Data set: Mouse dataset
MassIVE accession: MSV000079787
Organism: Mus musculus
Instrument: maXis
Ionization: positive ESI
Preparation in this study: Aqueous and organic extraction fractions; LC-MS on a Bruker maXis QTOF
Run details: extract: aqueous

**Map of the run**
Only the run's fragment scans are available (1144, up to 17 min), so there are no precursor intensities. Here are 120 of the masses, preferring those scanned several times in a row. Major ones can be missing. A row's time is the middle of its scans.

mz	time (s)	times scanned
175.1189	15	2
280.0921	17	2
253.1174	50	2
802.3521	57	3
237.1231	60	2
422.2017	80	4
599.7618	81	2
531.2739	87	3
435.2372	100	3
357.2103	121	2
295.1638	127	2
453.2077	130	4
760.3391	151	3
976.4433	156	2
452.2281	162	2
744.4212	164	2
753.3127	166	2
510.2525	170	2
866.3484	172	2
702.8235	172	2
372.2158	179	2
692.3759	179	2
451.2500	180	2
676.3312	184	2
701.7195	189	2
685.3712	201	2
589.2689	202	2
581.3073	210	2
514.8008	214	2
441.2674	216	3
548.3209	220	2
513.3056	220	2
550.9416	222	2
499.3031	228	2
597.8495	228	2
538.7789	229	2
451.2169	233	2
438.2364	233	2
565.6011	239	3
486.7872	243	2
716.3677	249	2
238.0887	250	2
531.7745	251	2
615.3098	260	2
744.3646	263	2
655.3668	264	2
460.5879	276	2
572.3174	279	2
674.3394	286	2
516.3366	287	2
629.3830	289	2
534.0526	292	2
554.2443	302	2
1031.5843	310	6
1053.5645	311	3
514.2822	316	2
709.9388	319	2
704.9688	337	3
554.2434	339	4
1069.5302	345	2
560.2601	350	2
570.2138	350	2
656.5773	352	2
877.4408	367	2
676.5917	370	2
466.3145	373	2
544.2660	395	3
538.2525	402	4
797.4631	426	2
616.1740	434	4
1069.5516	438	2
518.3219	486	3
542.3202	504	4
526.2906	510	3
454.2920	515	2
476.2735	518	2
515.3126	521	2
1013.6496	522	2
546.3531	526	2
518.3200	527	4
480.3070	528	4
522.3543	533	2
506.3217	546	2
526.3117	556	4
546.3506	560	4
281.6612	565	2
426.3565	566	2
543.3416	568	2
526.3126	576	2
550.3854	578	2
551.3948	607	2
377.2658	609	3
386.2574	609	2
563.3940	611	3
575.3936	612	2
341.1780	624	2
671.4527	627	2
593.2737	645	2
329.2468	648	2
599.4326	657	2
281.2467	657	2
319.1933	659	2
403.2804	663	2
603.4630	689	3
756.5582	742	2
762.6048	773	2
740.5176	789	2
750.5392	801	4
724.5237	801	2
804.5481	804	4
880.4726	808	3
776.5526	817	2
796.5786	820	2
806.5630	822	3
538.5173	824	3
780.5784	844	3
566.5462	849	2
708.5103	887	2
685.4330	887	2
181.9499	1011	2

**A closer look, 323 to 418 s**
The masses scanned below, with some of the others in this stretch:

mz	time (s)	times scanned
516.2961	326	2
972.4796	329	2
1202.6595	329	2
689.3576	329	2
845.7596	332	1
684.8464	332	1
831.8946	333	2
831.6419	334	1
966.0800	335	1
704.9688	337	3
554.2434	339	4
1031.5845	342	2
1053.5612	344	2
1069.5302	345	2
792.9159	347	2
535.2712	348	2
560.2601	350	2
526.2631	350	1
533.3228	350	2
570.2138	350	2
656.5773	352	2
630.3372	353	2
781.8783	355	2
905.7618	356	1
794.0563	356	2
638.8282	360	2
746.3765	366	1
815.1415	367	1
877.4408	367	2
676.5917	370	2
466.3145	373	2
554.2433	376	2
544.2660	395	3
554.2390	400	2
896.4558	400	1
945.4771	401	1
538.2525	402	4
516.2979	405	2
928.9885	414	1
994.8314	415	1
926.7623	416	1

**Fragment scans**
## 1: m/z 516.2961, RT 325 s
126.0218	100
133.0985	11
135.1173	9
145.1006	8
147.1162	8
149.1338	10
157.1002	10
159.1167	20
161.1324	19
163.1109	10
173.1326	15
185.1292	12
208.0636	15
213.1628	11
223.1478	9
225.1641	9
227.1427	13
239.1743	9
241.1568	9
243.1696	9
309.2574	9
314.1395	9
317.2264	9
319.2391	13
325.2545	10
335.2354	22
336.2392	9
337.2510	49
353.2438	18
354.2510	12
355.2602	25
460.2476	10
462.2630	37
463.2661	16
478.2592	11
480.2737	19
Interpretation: C26H46NO7S+; most likely C26H45NO7S as [M+H]+. No structure assigned. Estimated probability 0.94. Likely class: Steroids and steroid derivatives.
Fragment ions:
- 126.0218 C2H8NO3S+
- 135.1173 C10H15+
- 145.1006 C11H13+
- 147.1162 C11H15+
- 157.1002 C12H13+
- 159.1167 C12H15+
- 161.1324 C12H17+
- 163.1109 C11H15O+
- 173.1326 C13H17+
- 208.0636 C7H14NO4S+
- 213.1628 C16H21+
- 223.1478 C17H19+
- 225.1641 C17H21+
- 227.1427 C16H19O+
- 241.1568 C17H21O+
- 309.2574 C23H33+
- 314.1395 C15H24NO4S+
- 319.2391 C24H31+
- 325.2545 C20H37OS+
- 335.2354 C24H31O+
- 337.2510 C24H33O+
- 353.2438 C24H33O2+
- 355.2602 C24H35O2+
- 480.2737 C26H42NO5S+ (loss of 2 H2O)

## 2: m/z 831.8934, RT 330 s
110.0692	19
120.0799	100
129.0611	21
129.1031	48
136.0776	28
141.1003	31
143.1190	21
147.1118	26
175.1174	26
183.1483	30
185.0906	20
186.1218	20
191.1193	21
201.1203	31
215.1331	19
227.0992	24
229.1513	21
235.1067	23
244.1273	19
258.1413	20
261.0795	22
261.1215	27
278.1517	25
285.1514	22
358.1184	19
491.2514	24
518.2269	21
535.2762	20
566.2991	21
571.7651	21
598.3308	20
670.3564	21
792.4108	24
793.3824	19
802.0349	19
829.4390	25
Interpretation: Small ions: 147.1118 C6H15N2O2+. No confident formula. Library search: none.

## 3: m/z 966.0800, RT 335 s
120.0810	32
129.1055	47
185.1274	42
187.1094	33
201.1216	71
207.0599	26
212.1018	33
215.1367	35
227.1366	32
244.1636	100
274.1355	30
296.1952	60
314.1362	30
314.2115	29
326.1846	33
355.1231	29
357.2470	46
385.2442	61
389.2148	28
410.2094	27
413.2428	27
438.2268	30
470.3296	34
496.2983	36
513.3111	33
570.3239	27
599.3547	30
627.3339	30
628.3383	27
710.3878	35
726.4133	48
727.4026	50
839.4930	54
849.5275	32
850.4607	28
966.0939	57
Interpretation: No confident formula. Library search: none.

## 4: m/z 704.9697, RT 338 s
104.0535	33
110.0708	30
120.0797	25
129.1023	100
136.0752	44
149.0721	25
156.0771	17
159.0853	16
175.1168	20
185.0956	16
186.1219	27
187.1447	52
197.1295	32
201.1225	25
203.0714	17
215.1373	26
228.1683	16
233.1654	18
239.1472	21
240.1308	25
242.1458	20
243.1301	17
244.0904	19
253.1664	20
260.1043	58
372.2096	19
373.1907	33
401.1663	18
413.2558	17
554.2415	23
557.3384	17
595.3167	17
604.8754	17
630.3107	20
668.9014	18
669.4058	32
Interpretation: C18H21BrF2KN4O16+ fits the precursor's mass; [M+K]+ of C18H21BrF2N4O16. Structure not assigned.
Fragment ions:
- 110.0708 C5H8N3+
- 186.1219 C8H16N3O2+
- 187.1447 C9H19N2O2+
- 197.1295 C7H18FN2O3+
- 201.1225 C9H17N2O3+
- 215.1373 C10H19N2O3+
- 233.1654 C14H21N2O+
- 240.1308 C12H16F2N3+
- 242.1458 C12H18F2N3+
- 253.1664 C12H21N4O2+

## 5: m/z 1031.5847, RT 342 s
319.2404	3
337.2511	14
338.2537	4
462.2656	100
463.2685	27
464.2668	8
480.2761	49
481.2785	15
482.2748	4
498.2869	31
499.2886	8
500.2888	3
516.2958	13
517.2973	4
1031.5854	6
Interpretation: Ion formula C52H91N2O14S2+; adduct and structure open. Estimated probability 1.00.

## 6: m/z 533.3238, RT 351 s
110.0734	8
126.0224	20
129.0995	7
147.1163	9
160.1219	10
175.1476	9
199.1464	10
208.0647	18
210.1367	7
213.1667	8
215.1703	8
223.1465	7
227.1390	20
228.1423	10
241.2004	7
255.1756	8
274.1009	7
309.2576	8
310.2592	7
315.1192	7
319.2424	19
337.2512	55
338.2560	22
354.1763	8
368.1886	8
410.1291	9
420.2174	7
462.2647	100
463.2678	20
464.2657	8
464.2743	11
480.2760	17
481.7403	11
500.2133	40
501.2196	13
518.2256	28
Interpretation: [M+NH4]+ of C26H45NO7S: Taurocholic acid, CC(CCC(=O)NCCS(=O)(=O)O)C1CCC2C3C(O)CC4CC(O)CCC4(C)C3CC(O)C12C, or an isomer much like it. Estimated probability 0.93.
Structure candidates for C26H45NO7S [M+NH4]+, most likely first:
- Taurocholic acid, CC(CCC(=O)NCCS(=O)(=O)O)C1CCC2C3C(O)CC4CC(O)CCC4(C)C3CC(O)C12C: 48%
- CC(CCC(=O)NCCS(=O)(=O)O)C1CCC2C3(O)CCC4CC(O)CCC4(C)C3CC(O)C12C: 6%
- something else: 46%
Fragment ions:
- 126.0224 C2H8NO3S+
- 147.1163 C11H15+
- 175.1476 C13H19+
- 199.1464 C15H19+
- 208.0647 C7H14NO4S+
- 213.1667 C13H25S+
- 227.1390 C11H19N2O3+
- 228.1423 C12H22NOS+
- 309.2576 C23H33+
- 420.2174 C23H34NO4S+
- 462.2647 C26H40NO4S+
- 464.2657 C22H42NO7S+ (loss of C4H7N)
- 480.2760 C26H42NO5S+ (loss of 2 H2O + NH3)

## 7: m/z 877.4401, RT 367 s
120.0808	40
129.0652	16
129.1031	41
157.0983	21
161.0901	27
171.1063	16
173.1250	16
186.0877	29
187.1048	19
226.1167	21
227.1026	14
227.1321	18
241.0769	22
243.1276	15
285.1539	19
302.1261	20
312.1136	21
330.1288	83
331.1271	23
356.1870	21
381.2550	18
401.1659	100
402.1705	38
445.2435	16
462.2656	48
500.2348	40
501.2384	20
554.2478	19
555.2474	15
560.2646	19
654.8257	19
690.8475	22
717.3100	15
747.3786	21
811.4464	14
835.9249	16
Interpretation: No confident formula. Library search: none.

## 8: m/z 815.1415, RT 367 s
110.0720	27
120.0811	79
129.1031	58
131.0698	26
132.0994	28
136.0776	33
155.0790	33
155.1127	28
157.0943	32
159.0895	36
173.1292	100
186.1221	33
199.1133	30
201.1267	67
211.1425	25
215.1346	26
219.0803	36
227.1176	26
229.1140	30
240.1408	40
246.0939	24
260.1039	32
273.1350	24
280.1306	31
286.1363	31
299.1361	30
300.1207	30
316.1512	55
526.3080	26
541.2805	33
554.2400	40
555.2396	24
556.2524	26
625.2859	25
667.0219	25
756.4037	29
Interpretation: No confident formula. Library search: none.

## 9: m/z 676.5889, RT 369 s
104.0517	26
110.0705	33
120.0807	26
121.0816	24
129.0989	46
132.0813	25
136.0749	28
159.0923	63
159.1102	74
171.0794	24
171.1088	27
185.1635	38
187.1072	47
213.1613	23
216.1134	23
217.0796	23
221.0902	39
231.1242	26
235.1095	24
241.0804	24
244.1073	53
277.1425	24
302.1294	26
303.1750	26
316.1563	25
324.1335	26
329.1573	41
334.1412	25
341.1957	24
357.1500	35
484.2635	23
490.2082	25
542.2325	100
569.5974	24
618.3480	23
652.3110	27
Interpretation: Small ions: 132.0813 C9H10N+. No confident formula. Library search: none.

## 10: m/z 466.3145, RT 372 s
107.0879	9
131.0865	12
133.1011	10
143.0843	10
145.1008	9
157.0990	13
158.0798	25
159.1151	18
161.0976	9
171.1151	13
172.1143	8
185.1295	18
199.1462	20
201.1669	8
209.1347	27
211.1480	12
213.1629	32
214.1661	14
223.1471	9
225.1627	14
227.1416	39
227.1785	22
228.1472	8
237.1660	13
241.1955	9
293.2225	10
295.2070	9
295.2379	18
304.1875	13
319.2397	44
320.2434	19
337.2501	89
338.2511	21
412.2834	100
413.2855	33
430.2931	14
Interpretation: [M+H]+ of C26H43NO6. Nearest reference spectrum glycocholic acid, C1CC(O)CC2CC(O)C3C(CC(O)C4(C)C(C(C)CCC(=O)NCC(=O)O)CCC34)C12C; the fit is partial, so an isomer is as likely.
Fragment ions:
- 133.1011 C10H13+
- 143.0843 C11H11+
- 145.1008 C11H13+
- 158.0798 C7H12NO3+
- 159.1151 C12H15+
- 171.1151 C13H15+
- 199.1462 C15H19+
- 211.1480 C16H19+
- 213.1629 C16H21+
- 223.1471 C17H19+
- 225.1627 C17H21+
- 227.1416 C16H19O+
- 227.1785 C17H23+
- 241.1955 C18H25+
- 319.2397 C24H31+
- 337.2501 C24H33O+
- 412.2834 C26H38NO3+ (loss of 3 H2O)

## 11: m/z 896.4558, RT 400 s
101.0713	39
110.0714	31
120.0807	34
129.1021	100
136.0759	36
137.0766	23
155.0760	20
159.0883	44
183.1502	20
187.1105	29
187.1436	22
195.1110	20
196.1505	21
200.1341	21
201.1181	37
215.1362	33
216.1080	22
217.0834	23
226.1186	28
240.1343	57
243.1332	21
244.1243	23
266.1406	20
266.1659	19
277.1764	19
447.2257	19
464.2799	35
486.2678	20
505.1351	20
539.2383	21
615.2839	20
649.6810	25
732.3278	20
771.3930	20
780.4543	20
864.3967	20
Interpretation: Small ions: 101.0713 C4H9N2O+. No confident formula. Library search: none.

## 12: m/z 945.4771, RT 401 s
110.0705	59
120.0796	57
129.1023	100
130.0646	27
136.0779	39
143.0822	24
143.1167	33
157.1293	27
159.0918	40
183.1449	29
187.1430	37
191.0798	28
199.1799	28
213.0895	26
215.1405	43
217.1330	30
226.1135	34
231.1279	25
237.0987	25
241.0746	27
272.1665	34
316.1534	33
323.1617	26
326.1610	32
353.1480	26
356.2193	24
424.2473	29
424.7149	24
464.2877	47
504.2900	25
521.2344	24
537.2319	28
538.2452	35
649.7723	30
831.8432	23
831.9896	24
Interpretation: Small ions: 130.0646 C9H8N+. Commonly read as 130.0646 (indole methylene), though other structures fit. No confident formula. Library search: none.

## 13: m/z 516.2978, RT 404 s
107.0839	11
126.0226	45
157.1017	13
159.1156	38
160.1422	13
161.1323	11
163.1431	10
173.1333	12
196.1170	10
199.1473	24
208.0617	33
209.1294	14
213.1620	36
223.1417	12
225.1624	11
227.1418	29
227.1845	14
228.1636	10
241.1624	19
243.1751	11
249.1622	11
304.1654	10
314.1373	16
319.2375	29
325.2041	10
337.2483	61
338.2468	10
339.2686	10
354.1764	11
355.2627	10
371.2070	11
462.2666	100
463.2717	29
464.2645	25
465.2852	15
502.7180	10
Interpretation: C26H46NO7S+; most likely C26H45NO7S as [M+H]+. No structure assigned. Estimated probability 0.99.
Structure candidates for C26H45NO7S [M+H]+, most likely first:
- CC(CCC(=O)NCCS(=O)(=O)O)C1CCC2C3(O)CCC4CC(O)CCC4(C)C3CC(O)C12C: 7%
- taurohyocholic acid, CC(CCC(=O)NCCS(=O)(=O)O)C1CCC2C3C(O)C(O)C4CC(O)CCC4(C)C3CCC12C: 6%
- Taurocholic acid, CC(CCC(=O)NCCS(=O)(=O)O)C1CCC2C3C(O)CC4CC(O)CCC4(C)C3CC(O)C12C: 4%
- something else: 83%
Fragment ions:
- 126.0226 C2H8NO3S+
- 157.1017 C12H13+
- 159.1156 C12H15+
- 161.1323 C12H17+
- 173.1333 C13H17+
- 196.1170 C7H18NO5+
- 199.1473 C15H19+
- 208.0617 C7H14NO4S+
- 213.1620 C16H21+
- 225.1624 C17H21+
- 227.1418 C16H19O+
- 241.1624 C14H25OS+
- 249.1622 C19H21+
- 325.2041 C15H33O5S+
- 338.2468 C23H32NO+
- 462.2666 C26H40NO4S+ (loss of 3 H2O)
- 464.2645 C22H42NO7S+ (loss of C4H4)

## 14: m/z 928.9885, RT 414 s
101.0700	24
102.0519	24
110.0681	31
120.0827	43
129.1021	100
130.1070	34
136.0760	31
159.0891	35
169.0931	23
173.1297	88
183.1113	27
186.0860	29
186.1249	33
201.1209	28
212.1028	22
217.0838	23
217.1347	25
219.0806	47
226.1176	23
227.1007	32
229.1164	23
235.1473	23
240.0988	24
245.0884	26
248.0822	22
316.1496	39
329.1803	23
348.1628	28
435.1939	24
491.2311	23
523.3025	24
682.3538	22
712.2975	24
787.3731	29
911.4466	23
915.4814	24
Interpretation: Small ions: 136.0760 C8H10NO+, 101.0700 C4H9N2O+. Commonly read as 136.0760 (tyrosine immonium), though other structures fit. No confident formula. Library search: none.

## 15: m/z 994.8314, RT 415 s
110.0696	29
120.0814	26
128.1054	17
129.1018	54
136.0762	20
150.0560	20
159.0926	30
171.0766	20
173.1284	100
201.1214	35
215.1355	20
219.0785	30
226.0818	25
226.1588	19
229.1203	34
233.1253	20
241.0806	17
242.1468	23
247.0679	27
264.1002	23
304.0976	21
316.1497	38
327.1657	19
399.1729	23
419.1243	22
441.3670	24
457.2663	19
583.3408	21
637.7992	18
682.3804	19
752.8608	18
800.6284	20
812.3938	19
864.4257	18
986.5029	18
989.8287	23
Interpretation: Small ions: 136.0762 C8H10NO+. Commonly read as 136.0762 (tyrosine immonium), though other structures fit. No confident formula. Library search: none.

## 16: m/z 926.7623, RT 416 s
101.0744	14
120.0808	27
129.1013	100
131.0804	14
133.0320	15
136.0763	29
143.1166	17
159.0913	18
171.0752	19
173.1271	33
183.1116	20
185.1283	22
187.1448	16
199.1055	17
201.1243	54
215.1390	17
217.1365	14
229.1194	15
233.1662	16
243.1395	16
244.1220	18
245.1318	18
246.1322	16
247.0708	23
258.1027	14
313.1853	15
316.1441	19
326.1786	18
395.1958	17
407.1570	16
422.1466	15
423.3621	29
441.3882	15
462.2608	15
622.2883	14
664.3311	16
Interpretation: Small ions: 136.0763 C8H10NO+, 131.0804 C5H11N2O2+. Commonly read as 136.0763 (tyrosine immonium), though other structures fit. No confident formula. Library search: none.

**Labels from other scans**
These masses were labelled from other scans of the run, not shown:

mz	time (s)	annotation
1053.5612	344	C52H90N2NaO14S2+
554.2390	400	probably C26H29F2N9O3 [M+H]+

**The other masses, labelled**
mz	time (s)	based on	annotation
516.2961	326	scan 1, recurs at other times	probably C26H45NO7S [M+H]+ (perhaps background, or a peak's tail)
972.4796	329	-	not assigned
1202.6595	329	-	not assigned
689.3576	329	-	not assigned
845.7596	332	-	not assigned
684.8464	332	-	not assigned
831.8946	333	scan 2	not assigned
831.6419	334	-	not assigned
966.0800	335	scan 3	not assigned
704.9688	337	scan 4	probably C18H21BrF2N4O16 [M+K]+
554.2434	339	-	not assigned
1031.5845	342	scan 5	C52H91N2O14S2+
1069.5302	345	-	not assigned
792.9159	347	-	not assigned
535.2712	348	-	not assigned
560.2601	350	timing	probably [M+2Na-H]+ of the molecule that gives 533.3228 (Taurocholic acid or an isomer)
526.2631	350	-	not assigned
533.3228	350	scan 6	Taurocholic acid or an isomer, C26H45NO7S [M+NH4]+
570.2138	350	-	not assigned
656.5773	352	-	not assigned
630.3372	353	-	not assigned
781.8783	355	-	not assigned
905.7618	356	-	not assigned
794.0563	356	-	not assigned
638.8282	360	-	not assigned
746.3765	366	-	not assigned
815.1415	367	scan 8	not assigned
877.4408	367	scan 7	not assigned
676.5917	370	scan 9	not assigned
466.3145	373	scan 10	tentatively glycocholic acid or an isomer, C26H43NO6 [M+H]+
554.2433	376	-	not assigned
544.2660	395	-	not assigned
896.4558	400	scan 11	not assigned
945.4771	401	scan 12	not assigned
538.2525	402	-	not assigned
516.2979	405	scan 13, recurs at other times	probably C26H45NO7S [M+H]+ (perhaps background, or a peak's tail)
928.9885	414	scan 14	not assigned
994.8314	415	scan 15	not assigned
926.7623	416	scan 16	not assigned

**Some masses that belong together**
- At 350 s, 2 masses probably come from one molecule, Taurocholic acid or an isomer (C26H45NO7S): 533.3228 [M+NH4]+ and 560.2601 [M+2Na-H]+.